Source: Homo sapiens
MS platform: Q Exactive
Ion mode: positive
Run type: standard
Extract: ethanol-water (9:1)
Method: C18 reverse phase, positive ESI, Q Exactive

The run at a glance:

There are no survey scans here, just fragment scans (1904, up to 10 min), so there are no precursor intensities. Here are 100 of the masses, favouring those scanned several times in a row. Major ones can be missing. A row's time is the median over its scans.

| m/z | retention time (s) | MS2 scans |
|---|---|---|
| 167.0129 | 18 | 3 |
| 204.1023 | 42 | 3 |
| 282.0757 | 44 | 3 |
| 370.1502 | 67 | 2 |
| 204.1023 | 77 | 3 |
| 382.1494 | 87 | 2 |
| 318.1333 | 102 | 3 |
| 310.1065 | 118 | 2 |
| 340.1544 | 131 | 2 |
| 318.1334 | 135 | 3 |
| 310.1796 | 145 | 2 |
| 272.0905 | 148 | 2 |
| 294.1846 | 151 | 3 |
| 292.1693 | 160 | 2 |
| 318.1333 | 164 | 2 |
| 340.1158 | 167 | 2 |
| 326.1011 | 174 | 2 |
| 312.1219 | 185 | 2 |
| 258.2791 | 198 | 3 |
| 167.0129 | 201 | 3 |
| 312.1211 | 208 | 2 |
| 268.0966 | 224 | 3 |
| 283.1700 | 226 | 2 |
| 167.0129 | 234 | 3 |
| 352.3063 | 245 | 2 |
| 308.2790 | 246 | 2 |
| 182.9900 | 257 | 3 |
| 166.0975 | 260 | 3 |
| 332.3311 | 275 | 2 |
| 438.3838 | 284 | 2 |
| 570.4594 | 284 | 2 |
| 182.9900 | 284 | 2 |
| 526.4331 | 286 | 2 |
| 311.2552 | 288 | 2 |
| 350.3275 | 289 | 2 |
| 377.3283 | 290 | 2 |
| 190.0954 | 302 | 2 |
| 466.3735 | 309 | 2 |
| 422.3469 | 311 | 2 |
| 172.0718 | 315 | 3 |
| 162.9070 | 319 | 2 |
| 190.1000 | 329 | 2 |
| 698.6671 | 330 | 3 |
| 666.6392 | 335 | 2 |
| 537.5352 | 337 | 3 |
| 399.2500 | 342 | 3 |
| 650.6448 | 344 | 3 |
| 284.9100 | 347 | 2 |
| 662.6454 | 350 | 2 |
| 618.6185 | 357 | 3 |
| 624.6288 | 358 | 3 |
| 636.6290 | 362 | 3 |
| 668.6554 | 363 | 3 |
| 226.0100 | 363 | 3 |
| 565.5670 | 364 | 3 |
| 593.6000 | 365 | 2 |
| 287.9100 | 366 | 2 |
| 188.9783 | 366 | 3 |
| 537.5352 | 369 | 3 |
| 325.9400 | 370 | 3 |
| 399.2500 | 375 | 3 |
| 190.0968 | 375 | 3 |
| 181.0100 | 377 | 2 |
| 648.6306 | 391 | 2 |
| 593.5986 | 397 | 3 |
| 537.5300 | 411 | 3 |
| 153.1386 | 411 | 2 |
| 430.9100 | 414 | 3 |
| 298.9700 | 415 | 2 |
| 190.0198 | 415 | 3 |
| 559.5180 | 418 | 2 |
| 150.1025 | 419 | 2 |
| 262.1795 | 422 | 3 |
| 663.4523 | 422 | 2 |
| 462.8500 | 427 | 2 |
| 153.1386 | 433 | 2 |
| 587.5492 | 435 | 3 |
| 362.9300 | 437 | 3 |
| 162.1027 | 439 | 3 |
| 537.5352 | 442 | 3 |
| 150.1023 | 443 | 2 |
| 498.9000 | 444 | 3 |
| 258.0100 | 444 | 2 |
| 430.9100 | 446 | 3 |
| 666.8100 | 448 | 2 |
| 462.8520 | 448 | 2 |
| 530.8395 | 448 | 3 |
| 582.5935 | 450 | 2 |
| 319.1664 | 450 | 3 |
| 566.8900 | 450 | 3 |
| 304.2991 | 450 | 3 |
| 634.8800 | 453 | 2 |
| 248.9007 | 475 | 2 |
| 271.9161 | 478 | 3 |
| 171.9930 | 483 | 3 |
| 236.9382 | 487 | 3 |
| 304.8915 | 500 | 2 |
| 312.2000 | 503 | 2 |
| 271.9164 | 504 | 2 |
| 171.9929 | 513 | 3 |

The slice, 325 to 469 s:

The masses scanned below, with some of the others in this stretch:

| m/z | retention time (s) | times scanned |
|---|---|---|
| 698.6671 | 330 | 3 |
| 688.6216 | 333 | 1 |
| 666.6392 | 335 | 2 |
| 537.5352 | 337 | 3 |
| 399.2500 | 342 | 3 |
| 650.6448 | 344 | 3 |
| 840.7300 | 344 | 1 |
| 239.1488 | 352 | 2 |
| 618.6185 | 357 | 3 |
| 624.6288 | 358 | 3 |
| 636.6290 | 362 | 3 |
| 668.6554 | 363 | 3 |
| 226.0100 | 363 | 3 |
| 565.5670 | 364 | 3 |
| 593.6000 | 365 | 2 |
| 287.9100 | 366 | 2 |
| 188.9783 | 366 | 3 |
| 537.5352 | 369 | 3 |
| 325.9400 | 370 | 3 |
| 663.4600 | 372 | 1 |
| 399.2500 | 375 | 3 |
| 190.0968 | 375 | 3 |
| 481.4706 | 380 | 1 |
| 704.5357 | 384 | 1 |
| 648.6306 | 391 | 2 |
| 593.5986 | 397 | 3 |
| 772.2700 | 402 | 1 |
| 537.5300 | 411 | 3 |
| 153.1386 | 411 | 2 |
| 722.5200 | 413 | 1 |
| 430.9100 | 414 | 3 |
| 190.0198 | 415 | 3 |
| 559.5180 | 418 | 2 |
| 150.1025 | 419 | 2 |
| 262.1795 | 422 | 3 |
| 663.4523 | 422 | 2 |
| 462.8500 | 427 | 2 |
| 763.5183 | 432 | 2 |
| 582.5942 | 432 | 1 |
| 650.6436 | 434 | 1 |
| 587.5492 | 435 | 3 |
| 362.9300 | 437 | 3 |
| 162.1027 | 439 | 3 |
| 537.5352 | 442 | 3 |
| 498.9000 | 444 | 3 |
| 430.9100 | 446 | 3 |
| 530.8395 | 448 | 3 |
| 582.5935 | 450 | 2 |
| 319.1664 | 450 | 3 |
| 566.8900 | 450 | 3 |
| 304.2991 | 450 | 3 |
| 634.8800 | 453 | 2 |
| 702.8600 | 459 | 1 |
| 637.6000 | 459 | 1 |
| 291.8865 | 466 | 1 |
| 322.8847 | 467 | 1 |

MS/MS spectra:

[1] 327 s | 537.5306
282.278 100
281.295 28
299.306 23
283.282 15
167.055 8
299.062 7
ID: [M+H]+ of C34H68N2O2; probably N-[2-(hexadecanoylamino)ethyl]hexadecanamide, CCCCCCCCCCCCCCCC(=O)NCCNC(=O)CCCCCCCCCCCCCCC or a near isomer. (p = 0.72). Likely class: Fatty Acyls.
Peaks:
299.306 C18H39N2O+
282.278 C18H36NO+
281.295 C18H37N2+

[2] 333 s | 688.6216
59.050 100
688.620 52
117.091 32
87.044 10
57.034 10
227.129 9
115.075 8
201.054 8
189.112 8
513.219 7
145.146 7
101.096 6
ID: Likely the lipid Cer 42:1;O3 (C42H83NO4, [M+Na]+). This ion alone may not settle the call. (p = 0.78).
Peaks:
688.620 C42H83NNaO4+ (precursor)
227.129 C12H19O4+
189.112 C9H17O4+
117.091 C6H13O2+
115.075 C6H11O2+
101.096 C6H13O+
87.044 C4H7O2+
59.050 C3H7O+
57.034 C3H5O+

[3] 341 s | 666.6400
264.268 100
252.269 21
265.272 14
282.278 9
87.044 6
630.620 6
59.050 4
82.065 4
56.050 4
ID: Elutes with scan 2, and together they fit one molecule, C42H83NO4, as [M+Na]+ there and [M+H]+ here. Likely the lipid Cer 42:1;O3 (C42H83NO4, [M+H]+). (p = 0.87).
Peaks:
630.620 C42H80NO2+ (2 H2O lost)
282.278 C18H36NO+
264.268 C18H34N+
252.269 C17H34N+
87.044 C4H7O2+
82.065 C5H8N+
59.050 C3H7O+
56.050 C3H6N+

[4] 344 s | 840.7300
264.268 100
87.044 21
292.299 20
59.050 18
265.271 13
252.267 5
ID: Level 3: HexCer 18:1;O2/26:0 | C50H97NO8 | [M+H]+.
Peaks:
292.299 C20H38N+
264.268 C18H34N+
252.267 C17H34N+
87.044 C4H7O2+
59.050 C3H7O+

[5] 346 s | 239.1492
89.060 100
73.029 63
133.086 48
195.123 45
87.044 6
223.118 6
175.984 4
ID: [M+H]+ of C10H22O6, probably pentaethylene glycol, OCCOCCOCCOCCOCCO. (p = 0.87). Likely class: Organooxygen compounds.
Structure candidates for C10H22O6 [M+H]+, most likely first:
87% pentaethylene glycol, OCCOCCOCCOCCOCCO
13% something else
Peaks:
223.118 C9H19O6+ (CH4 lost)
195.123 C8H19O5+ (C2H4O lost)
133.086 C6H13O3+
89.060 C4H9O2+
87.044 C4H7O2+
73.029 C3H5O2+

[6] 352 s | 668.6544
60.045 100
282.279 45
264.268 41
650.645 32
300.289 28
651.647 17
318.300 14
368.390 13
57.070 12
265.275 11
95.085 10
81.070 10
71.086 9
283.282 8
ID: Likely the lipid Cer 42:0;O3 (C42H85NO4, [M+H]+). (p = 0.73).
Peaks:
650.645 C42H84NO3+ (H2O lost)
368.390 C24H50NO+
318.300 C18H40NO3+
300.289 C18H38NO2+
282.279 C18H36NO+
264.268 C18H34N+
95.085 C7H11+
81.070 C6H9+
71.086 C5H11+
60.045 C2H6NO+
57.070 C4H9+

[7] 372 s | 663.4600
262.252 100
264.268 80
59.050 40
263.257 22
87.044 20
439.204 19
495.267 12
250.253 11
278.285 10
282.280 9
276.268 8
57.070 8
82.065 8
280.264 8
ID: Low-mass fragments fit 87.044 C4H7O2+, 82.065 C5H8N+, 59.050 C3H7O+, 57.070 C4H9+.

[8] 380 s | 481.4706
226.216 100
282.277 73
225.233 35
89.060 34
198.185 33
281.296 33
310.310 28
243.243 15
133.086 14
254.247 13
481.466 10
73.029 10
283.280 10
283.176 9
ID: Likely formula C30H60N2O2 ([M+H]+, ion C30H61N2O2+). (p = 0.88).
Structure candidates for C30H60N2O2 [M+H]+, most likely first:
16% CCCCCCCCCCCCCCCC(=O)NCCNC(=O)CCCCCCCCCCC (in silico)
84% something else
Peaks:
310.310 C20H40NO+
281.296 C18H37N2+
254.247 C16H32NO+
243.243 C14H31N2O+
226.216 C14H28NO+
225.233 C14H29N2+
198.185 C12H24NO+
73.029 C3H5O2+

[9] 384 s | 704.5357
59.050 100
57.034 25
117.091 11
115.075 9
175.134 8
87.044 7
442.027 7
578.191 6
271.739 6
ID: Tentative formulas, best first: C42H75NO5P+, score 0.11. Low-mass fragments fit 87.044 C4H7O2+, 59.050 C3H7O+, 57.034 C3H5O+.

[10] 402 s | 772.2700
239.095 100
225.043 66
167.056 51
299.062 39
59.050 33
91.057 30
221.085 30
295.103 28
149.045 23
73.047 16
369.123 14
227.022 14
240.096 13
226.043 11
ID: Reads as siloxane background ion. (p = 0.95)

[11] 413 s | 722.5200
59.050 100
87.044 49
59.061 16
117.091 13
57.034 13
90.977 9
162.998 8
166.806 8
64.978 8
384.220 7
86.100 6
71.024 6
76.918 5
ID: Low-mass fragments fit 117.091 C6H13O2+, 87.044 C4H7O2+, 71.024 C2H3N2O+, 59.061 C2H7N2+, 59.050 C3H7O+, 57.034 C3H5O+.

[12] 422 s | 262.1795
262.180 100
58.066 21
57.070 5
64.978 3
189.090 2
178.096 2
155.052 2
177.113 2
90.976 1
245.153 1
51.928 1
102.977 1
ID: Tentative composition C16H24NO2+. (p = 0.64).
Structure candidates for C16H23NO2 [M+H]+, most likely first:
14% (2,2,6,6-tetramethylpiperidin-4-yl) benzoate, CC1(C)CC(OC(=O)c2ccccc2)CC(C)(C)N1
86% something else
Peaks:
262.180 C16H24NO2+ (precursor)
245.153 C16H21O2+ (NH3 lost)
58.066 C3H8N+
57.070 C4H9+

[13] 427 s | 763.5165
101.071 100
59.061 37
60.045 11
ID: Low-mass fragments fit 101.071 C4H9N2O+, 60.045 C2H6NO+, 59.061 C2H7N2+.

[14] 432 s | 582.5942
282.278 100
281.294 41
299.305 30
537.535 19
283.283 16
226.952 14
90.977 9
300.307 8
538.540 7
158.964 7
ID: [M+NH4]+ of C36H72N2O2; a weak lead is N-[2-(hexadecanoylamino)ethyl]octadecanamide, CCCCCCCCCCCCCCCCCC(=O)NCCNC(=O)CCCCCCCCCCCCCCC or something close to it. (p = 0.51).
Structure candidates for C36H72N2O2 [M+NH4]+, most likely first:
42% N-[2-(hexadecanoylamino)ethyl]octadecanamide, CCCCCCCCCCCCCCCCCC(=O)NCCNC(=O)CCCCCCCCCCCCCCC
58% something else
Peaks:
537.535 C34H69N2O2+ (C2H7N lost)
299.305 C18H39N2O+
282.278 C18H36NO+
281.294 C18H37N2+

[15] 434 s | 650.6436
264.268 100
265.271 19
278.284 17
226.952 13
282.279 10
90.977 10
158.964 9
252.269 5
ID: Level 3: Cer 18:1;O2/24:0 | C42H83NO3 | [M+H]+.
Peaks:
282.279 C18H36NO+
278.284 C19H36N+
264.268 C18H34N+
252.269 C17H34N+

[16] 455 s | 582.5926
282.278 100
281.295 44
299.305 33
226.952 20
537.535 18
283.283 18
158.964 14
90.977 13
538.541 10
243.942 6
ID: [M+NH4]+ of C36H72N2O2; a weak lead is N-[2-(hexadecanoylamino)ethyl]octadecanamide, CCCCCCCCCCCCCCCCCC(=O)NCCNC(=O)CCCCCCCCCCCCCCC or something close to it. (p = 0.51).
Structure candidates for C36H72N2O2 [M+NH4]+, most likely first:
42% N-[2-(hexadecanoylamino)ethyl]octadecanamide, CCCCCCCCCCCCCCCCCC(=O)NCCNC(=O)CCCCCCCCCCCCCCC
58% something else
Peaks:
537.535 C34H69N2O2+ (C2H7N lost)
299.305 C18H39N2O+
282.278 C18H36NO+
281.295 C18H37N2+

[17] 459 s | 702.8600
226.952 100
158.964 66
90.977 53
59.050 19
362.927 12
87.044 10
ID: Low-mass fragments fit 87.044 C4H7O2+, 59.050 C3H7O+.

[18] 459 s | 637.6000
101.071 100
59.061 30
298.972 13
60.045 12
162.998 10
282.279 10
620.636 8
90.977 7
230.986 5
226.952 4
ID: Tentative formulas, best first: C43H77N2O+, score 0.11. Low-mass fragments fit 101.071 C4H9N2O+, 60.045 C2H6NO+, 59.061 C2H7N2+.

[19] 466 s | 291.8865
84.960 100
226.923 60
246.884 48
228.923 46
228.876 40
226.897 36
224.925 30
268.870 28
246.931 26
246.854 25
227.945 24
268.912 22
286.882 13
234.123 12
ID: Reads as inorganic or metal-containing ion. (p = 0.80)

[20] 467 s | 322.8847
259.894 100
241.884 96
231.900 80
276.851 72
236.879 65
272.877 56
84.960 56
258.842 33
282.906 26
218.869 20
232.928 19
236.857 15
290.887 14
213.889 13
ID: Reads as inorganic or metal-containing ion. (p = 0.80)

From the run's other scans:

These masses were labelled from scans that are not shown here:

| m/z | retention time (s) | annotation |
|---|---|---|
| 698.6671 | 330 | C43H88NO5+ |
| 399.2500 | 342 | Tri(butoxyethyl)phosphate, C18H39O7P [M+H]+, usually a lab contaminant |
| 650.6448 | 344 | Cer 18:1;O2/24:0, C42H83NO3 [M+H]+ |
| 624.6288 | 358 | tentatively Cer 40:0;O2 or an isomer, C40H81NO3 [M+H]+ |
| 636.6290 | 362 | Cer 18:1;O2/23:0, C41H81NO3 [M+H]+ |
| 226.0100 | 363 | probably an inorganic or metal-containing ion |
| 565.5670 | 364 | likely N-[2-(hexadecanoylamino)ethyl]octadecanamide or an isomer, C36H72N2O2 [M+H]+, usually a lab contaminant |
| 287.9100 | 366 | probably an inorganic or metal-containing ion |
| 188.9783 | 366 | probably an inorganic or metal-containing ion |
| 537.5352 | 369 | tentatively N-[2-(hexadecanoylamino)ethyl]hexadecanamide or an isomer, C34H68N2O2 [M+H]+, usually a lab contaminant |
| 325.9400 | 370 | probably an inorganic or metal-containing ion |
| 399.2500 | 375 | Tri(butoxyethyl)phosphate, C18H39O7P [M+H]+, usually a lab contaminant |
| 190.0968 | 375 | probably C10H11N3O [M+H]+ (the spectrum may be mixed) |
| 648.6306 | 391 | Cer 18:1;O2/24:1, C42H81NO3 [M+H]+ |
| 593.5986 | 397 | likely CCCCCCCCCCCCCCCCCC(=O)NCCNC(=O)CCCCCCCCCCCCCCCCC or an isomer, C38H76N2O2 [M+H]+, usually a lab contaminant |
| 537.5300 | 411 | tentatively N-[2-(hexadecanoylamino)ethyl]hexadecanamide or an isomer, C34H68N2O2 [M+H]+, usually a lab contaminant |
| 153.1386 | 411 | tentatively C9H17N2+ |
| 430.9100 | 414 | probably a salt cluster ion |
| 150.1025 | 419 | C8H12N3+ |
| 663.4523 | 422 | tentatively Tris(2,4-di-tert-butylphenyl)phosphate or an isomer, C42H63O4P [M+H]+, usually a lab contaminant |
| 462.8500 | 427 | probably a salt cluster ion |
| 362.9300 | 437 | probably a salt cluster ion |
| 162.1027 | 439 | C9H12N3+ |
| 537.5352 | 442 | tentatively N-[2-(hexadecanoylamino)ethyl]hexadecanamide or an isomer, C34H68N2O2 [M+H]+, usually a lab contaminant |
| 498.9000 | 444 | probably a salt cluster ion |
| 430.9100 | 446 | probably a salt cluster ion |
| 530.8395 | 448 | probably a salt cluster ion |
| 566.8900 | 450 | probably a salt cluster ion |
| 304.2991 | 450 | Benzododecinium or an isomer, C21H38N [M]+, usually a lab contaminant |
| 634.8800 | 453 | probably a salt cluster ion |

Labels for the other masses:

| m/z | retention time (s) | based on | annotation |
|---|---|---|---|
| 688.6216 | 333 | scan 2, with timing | probably [M+Na]+ of the molecule that gives 666.6392 (likely Cer 42:1;O3) |
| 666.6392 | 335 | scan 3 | likely Cer 42:1;O3, C42H83NO4 [M+H]+ |
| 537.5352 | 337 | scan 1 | likely N-[2-(hexadecanoylamino)ethyl]hexadecanamide or an isomer, C34H68N2O2 [M+H]+, usually a lab contaminant |
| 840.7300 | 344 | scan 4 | HexCer 18:1;O2/26:0, C50H97NO8 [M+H]+ |
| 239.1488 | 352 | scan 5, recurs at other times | likely pentaethylene glycol, C10H22O6 [M+H]+, usually a lab contaminant (perhaps background, or a peak's tail) |
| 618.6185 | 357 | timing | probably [M+H-H2O]+ of the molecule that gives 636.6290 (Cer 18:1;O2/23:0) |
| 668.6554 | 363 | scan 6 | likely Cer 42:0;O3, C42H85NO4 [M+H]+ |
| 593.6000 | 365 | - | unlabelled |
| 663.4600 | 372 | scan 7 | unlabelled |
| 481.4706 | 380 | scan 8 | probably C30H60N2O2 [M+H]+ |
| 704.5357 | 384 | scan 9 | unlabelled |
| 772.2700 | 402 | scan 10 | probably a siloxane background ion |
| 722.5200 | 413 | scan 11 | unlabelled |
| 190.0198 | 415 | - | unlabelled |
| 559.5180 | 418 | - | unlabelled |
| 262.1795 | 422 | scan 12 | tentatively C16H24NO2+ |
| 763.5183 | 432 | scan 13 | unlabelled |
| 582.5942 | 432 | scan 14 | tentatively N-[2-(hexadecanoylamino)ethyl]octadecanamide or an isomer, C36H72N2O2 [M+NH4]+, usually a lab contaminant |
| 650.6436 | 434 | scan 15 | Cer 18:1;O2/24:0, C42H83NO3 [M+H]+ |
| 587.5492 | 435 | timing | probably [M+Na]+ of the molecule that gives 582.5942 (tentatively N-[2-(hexadecanoylamino)ethyl]octadecanamide or an isomer), usually a lab contaminant |
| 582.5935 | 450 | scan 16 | tentatively N-[2-(hexadecanoylamino)ethyl]octadecanamide or an isomer, C36H72N2O2 [M+NH4]+, usually a lab contaminant |
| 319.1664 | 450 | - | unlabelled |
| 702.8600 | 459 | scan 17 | unlabelled |
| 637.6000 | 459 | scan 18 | unlabelled |
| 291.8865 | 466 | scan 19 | probably an inorganic or metal-containing ion |
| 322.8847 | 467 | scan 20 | probably an inorganic or metal-containing ion |

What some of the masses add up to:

- At 335 s, 2 masses probably come from one molecule, likely Cer 42:1;O3 (C42H83NO4): 666.6392 [M+H]+ and 688.6216 [M+Na]+.
- At 362 s, 2 masses probably come from one molecule, Cer 18:1;O2/23:0 (C41H81NO3): 636.6290 [M+H]+ and 618.6185 [M+H-H2O]+.
- At 432 s, 2 masses probably come from one molecule, tentatively N-[2-(hexadecanoylamino)ethyl]octadecanamide or an isomer (C36H72N2O2), usually a lab contaminant: 582.5942 [M+NH4]+ and 587.5492 [M+Na]+.